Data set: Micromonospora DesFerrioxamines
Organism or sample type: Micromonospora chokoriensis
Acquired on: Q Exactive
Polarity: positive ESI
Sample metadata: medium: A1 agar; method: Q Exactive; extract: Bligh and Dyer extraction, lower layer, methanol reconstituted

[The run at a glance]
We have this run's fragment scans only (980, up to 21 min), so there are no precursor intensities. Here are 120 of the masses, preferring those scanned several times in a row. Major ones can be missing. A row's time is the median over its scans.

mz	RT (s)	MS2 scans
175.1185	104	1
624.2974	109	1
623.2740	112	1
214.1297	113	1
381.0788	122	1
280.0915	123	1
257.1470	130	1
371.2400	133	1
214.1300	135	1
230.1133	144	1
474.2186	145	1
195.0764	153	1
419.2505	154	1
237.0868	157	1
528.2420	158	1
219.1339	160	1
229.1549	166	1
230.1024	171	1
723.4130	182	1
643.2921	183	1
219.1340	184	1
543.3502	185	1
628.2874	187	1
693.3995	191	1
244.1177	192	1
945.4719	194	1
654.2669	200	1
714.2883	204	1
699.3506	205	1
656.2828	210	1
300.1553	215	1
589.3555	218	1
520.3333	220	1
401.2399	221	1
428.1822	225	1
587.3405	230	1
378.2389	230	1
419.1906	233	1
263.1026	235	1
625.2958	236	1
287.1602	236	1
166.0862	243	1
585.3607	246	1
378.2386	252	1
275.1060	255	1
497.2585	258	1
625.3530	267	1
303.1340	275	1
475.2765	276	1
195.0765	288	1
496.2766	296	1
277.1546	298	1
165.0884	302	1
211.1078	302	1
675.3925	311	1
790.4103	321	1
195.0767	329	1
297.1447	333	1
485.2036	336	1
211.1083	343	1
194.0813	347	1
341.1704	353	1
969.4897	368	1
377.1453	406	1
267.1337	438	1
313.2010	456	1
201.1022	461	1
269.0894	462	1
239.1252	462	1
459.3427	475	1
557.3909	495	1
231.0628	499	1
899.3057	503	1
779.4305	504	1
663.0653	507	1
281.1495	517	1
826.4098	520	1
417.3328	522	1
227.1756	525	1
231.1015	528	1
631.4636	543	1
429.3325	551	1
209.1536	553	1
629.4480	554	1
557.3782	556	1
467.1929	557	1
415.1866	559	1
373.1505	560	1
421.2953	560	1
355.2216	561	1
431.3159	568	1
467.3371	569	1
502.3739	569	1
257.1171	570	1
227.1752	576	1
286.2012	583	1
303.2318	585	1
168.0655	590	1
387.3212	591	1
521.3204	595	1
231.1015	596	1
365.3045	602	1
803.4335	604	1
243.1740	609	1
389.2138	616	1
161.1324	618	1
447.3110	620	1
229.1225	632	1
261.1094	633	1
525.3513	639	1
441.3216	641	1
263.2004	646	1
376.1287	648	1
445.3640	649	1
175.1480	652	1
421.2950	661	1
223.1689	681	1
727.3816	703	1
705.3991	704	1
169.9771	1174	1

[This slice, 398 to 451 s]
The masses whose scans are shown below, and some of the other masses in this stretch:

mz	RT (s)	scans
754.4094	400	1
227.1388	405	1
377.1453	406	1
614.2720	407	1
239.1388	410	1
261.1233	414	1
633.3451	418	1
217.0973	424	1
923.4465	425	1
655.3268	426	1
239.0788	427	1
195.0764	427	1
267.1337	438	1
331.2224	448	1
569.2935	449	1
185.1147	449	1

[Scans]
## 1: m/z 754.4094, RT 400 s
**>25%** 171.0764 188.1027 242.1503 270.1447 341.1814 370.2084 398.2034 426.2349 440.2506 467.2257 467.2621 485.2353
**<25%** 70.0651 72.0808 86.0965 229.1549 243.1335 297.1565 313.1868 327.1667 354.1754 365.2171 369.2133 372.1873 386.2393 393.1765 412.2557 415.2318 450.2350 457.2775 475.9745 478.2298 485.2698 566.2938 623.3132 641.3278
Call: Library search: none. No formula scored well. Small ions: 171.0764 C7H11N2O3+, 86.0965 C5H12N+, 72.0808 C4H10N+, 70.0651 C4H8N+. Commonly read as 86.0965 (leucine or isoleucine immonium), though other structures fit.

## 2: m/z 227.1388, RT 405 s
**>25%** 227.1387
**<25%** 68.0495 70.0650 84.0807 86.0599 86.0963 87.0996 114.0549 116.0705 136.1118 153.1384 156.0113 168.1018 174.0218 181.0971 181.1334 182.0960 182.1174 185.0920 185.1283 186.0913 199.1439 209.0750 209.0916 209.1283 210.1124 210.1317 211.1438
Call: Ion C11H19N2O3+, likely [M+H]+ of C11H18N2O3; structure open.
Fragment ions: 68.0495: C4H6N+ | 70.0650: C4H8N+ | 84.0807: C5H10N+ | 86.0599: C4H8NO+ | 86.0963: C5H12N+ | 114.0549: C5H8NO2+ | 116.0705: C5H10NO2+ | 136.1118: C9H14N+ (loss of C2H5NO3) | 153.1384: C9H17N2+ (loss of C2H2O3) | 181.0971: C9H13N2O2+ (loss of C2H6O) | 181.1334: C10H17N2O+ (loss of CH2O2) | 182.1174: C10H16NO2+ (loss of CH3NO) | 185.0920: C8H13N2O3+ (loss of C3H6) | 185.1283: C9H17N2O2+ (loss of C2H2O) | 199.1439: C10H19N2O2+ (loss of CO) | 209.1283: C11H17N2O2+ (loss of H2O) | 210.1124: C11H16NO3+ (loss of NH3) | 227.1387: C11H19N2O3+ precursor

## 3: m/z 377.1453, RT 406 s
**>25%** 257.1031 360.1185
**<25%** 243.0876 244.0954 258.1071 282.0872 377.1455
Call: Likely Riboflavin, Cc1cc2nc3c(=O)[nH]c(=O)nc-3n(CC(O)C(O)C(O)CO)c2cc1C (C17H20N4O6, [M+H]+). Likely class: Pteridines and derivatives.
Chance of each structure for C17H20N4O6 [M+H]+: Riboflavin, Cc1cc2nc3c(=O)[nH]c(=O)nc-3n(CC(O)C(O)C(O)CO)c2cc1C: 0.80 | something else: 0.20
Fragment ions: 243.0876: C12H11N4O2+ (piece *n1c2nc(=O)[nH]c(=O)c-2nc2cc(C)c(C)cc21) | 244.0954: C12H12N4O2+• | 257.1031: C13H13N4O2+ (piece *Cn1c2nc(=O)[nH]c(=O)c-2nc2cc(C)c(C)cc21) | 282.0872: C15H12N3O3+ | 360.1185: C17H18N3O6+ (loss of NH3) | 377.1455: C17H21N4O6+ precursor

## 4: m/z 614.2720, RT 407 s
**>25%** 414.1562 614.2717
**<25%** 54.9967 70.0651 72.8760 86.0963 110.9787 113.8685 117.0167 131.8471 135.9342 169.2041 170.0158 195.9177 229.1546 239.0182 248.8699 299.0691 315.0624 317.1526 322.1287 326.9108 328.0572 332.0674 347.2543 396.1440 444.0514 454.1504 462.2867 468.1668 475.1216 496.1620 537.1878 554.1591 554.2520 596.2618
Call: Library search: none. No formula scored well. Small ions: 86.0963 C5H12N+, 70.0651 C4H8N+.

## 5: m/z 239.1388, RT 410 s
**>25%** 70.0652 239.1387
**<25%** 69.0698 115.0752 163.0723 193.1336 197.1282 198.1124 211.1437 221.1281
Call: Ion formula C12H19N2O3+; adduct and structure open.
Chance of each structure for C12H18N2O3 [M+H]+: CC(=O)N1CCCC1C(=O)N1CCCC1C=O: 0.06 | CC(=O)CCCC1NC(=O)C2CCCN2C1=O (in silico): 0.05 | something else: 0.89
Fragment ions: 69.0698: C5H9+ | 70.0652: C4H8N+ | 115.0752: C6H11O2+ | 193.1336: C11H17N2O+ (loss of CH2O2) | 197.1282: C10H17N2O2+ (loss of C2H2O) | 198.1124: C10H16NO3+ (loss of C2H3N) | 211.1437: C11H19N2O2+ (loss of CO) | 221.1281: C12H17N2O2+ (loss of H2O) | 239.1387: C12H19N2O3+ precursor

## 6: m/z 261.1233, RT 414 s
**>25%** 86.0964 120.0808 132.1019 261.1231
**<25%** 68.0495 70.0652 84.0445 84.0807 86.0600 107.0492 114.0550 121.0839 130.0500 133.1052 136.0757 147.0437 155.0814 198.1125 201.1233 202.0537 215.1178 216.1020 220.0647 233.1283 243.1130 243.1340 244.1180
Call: Ion formula C14H17N2O3+; adduct and structure open.
Fragment ions: 70.0652: C4H8N+ | 84.0445: C4H6NO+ | 84.0807: C5H10N+ | 86.0600: C4H8NO+ | 86.0964: C5H12N+ | 107.0492: C7H7O+ | 114.0550: C5H8NO2+ | 120.0808: C8H10N+ | 130.0500: C5H8NO3+ | 136.0757: C8H10NO+ | 155.0814: C7H11N2O2+ | 215.1178: C13H15N2O+ (loss of CH2O2) | 233.1283: C13H17N2O2+ (loss of CO) | 261.1231: C14H17N2O3+ precursor

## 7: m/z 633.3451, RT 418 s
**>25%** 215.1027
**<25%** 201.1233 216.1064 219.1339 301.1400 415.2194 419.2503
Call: Ion C27H49N6O11+, likely [M+H]+ of C27H48N6O11; structure open.
Chance of each structure for C27H48N6O11 [M+H]+: O=C(O)CCC(=O)NCCCCCN(O)C(=O)CCC(=O)NCCCCCN(O)C(=O)CCC(=O)NCCCCC[N+](=O)[O-] (in silico): 0.14 | CC(=O)N(O)CCCNC(=O)CCC(=O)N(O)CCCCCNC(=O)CCC(=O)N(O)CCCCCNC(=O)CCC(=O)O (in silico): 0.03 | something else: 0.83
Fragment ions: 201.1233: C9H17N2O3+ | 215.1027: C9H15N2O4+ | 219.1339: C9H19N2O4+ | 415.2194: C18H31N4O7+ | 419.2503: C18H35N4O7+

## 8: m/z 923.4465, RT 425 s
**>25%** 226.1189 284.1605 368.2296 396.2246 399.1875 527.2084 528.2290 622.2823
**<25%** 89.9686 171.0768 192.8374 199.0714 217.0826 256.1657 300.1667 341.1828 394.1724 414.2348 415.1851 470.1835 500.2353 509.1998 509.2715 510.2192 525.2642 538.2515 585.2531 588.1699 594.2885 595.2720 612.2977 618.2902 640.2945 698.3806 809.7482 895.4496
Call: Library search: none. No formula scored well. Mass differences fit CO to 895.4496. Small ions: 171.0768 C7H11N2O3+.

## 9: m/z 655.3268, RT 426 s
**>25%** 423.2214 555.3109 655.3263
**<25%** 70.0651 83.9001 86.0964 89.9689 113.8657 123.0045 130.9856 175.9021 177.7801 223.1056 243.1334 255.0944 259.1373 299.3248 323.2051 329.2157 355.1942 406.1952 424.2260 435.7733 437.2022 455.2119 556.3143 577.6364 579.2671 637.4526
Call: Ion C27H48N6NaO11+, likely [M+Na]+ of C27H48N6O11; structure open.
Fragment ions: 70.0651: C4H8N+ | 223.1056: C9H16N2NaO3+ | 323.2051: C14H28N4NaO3+ | 329.2157: C13H30N4NaO4+ | 455.2119: C18H32N4NaO8+ | 555.3109: C23H44N6NaO8+ | 655.3263: C27H48N6NaO11+ precursor

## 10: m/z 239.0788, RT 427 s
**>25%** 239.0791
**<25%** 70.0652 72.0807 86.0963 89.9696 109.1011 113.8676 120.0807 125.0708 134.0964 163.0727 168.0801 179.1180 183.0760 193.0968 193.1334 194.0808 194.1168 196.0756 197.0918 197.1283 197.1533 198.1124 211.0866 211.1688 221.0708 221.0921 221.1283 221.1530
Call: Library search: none. No formula scored well. Small ions: 120.0807 C8H10N+, 86.0963 C5H12N+, 70.0652 C4H8N+. Commonly read as 70.0652 (proline immonium), though other structures fit.

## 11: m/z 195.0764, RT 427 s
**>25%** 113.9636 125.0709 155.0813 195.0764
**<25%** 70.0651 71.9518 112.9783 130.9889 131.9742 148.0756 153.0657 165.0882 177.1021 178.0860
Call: Ion formula probably C9H11N2O3+.
Fragment ions: 70.0651: C4H8N+ | 125.0709: C6H9N2O+ (loss of C3H2O2) | 153.0657: C7H9N2O2+ (loss of C2H2O) | 195.0764: C9H11N2O3+ precursor

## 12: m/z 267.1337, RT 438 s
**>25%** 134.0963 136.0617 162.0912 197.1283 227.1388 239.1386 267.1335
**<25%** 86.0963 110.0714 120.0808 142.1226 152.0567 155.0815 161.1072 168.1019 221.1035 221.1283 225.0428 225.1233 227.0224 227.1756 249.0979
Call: Ion formula probably C13H19N2O4+. The call may need more than this one scan.
Chance of each structure for C13H18N2O4 [M+H]+: COC(=O)c1cc(NC(CC(C)C)C(=O)O)ccn1: 0.12 | COC(=O)c1ccc(NC(CC(C)C)C(=O)O)cn1 (in silico): 0.11 | something else: 0.77
Fragment ions: 86.0963: C5H12N+ | 134.0963: C9H12N+ | 142.1226: C8H16NO+ | 155.0815: C7H11N2O2+ | 161.1072: C10H13N2+ | 162.0912: C10H12NO+ | 168.1019: C9H14NO2+ (loss of C4H5NO2) | 197.1283: C10H17N2O2+ (loss of C3H2O2) | 221.1283: C12H17N2O2+ (loss of CH2O2) | 225.1233: C11H17N2O3+ (loss of C2H2O) | 239.1386: C12H19N2O3+ (loss of CO) | 267.1335: C13H19N2O4+ precursor

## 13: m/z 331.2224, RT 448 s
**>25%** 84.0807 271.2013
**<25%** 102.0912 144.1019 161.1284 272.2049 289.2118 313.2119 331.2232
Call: Ion C16H31N2O5+; neutral C16H30N2O5, RDBE 3; structure open.
Fragment ions: 84.0807: C5H10N+ | 102.0912: C5H12NO+ | 161.1284: C7H17N2O2+ | 271.2013: C14H27N2O3+ (loss of C2H4O2) | 289.2118: C14H29N2O4+ (loss of C2H2O) | 331.2232: C16H31N2O5+ precursor

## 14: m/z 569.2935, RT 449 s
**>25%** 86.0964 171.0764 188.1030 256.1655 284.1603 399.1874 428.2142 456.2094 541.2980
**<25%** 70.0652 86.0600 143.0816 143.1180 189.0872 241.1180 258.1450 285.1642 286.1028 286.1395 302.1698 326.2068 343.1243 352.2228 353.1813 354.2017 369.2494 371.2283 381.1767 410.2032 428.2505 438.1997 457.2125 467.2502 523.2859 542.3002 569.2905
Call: Ion C25H41N6O9+, likely [M+H]+ of C25H40N6O9; structure open.
Fragment ions: 70.0652: C4H8N+ | 86.0600: C4H8NO+ | 86.0964: C5H12N+ | 143.0816: C6H11N2O2+ | 143.1180: C7H15N2O+ | 171.0764: C7H11N2O3+ | 188.1030: C7H14N3O3+ | 189.0872: C7H13N2O4+ | 241.1180: C11H17N2O4+ | 256.1655: C12H22N3O3+ | 258.1450: C11H20N3O4+ | 284.1603: C13H22N3O4+ | 286.1028: C11H16N3O6+ | 286.1395: C12H20N3O5+ | 302.1698: C11H22N6O4+• | 326.2068: C16H28N3O4+ | 343.1243: C13H19N4O7+ | 352.2228: C18H30N3O4+ | 354.2017: C17H28N3O5+ | 381.1767: C17H25N4O6+ | 399.1874: C17H27N4O7+ | 410.2032: C18H28N5O6+ | 428.2142: C18H30N5O7+ | 428.2505: C19H34N5O6+ | 456.2094: C19H30N5O8+ | 467.2502: C22H35N4O7+ | 523.2859: C24H39N6O7+ (loss of CH2O2) | 541.2980: C24H41N6O8+ (loss of CO) | 569.2905: C25H41N6O9+ precursor

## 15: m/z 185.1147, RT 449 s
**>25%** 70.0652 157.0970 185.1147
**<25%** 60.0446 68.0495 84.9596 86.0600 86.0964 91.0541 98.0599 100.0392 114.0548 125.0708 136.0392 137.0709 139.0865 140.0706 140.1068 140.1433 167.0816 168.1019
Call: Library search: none. No formula scored well. Small ions: 157.0970 C7H13N2O2+, 140.1068 C8H14NO+, 140.0706 C7H10NO2+, 139.0865 C7H11N2O+, 125.0708 C6H9N2O+, 114.0548 C5H8NO2+.

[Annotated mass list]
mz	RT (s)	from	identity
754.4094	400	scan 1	unknown
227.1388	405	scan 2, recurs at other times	probably C11H18N2O3 [M+H]+ (perhaps background, or a peak's tail)
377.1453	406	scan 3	likely Riboflavin, C17H20N4O6 [M+H]+
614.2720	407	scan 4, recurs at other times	unknown (perhaps background, or a peak's tail)
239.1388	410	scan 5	C12H19N2O3+
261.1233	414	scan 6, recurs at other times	C14H17N2O3+ (perhaps background, or a peak's tail)
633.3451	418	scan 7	probably C27H48N6O11 [M+H]+
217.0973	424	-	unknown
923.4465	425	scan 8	unknown
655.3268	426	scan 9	probably C27H48N6O11 [M+Na]+
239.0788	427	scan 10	unknown
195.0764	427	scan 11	tentatively C9H11N2O3+
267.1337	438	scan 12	tentatively C13H19N2O4+
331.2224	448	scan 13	C16H31N2O5+
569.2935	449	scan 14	probably C25H40N6O9 [M+H]+
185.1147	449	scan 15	unknown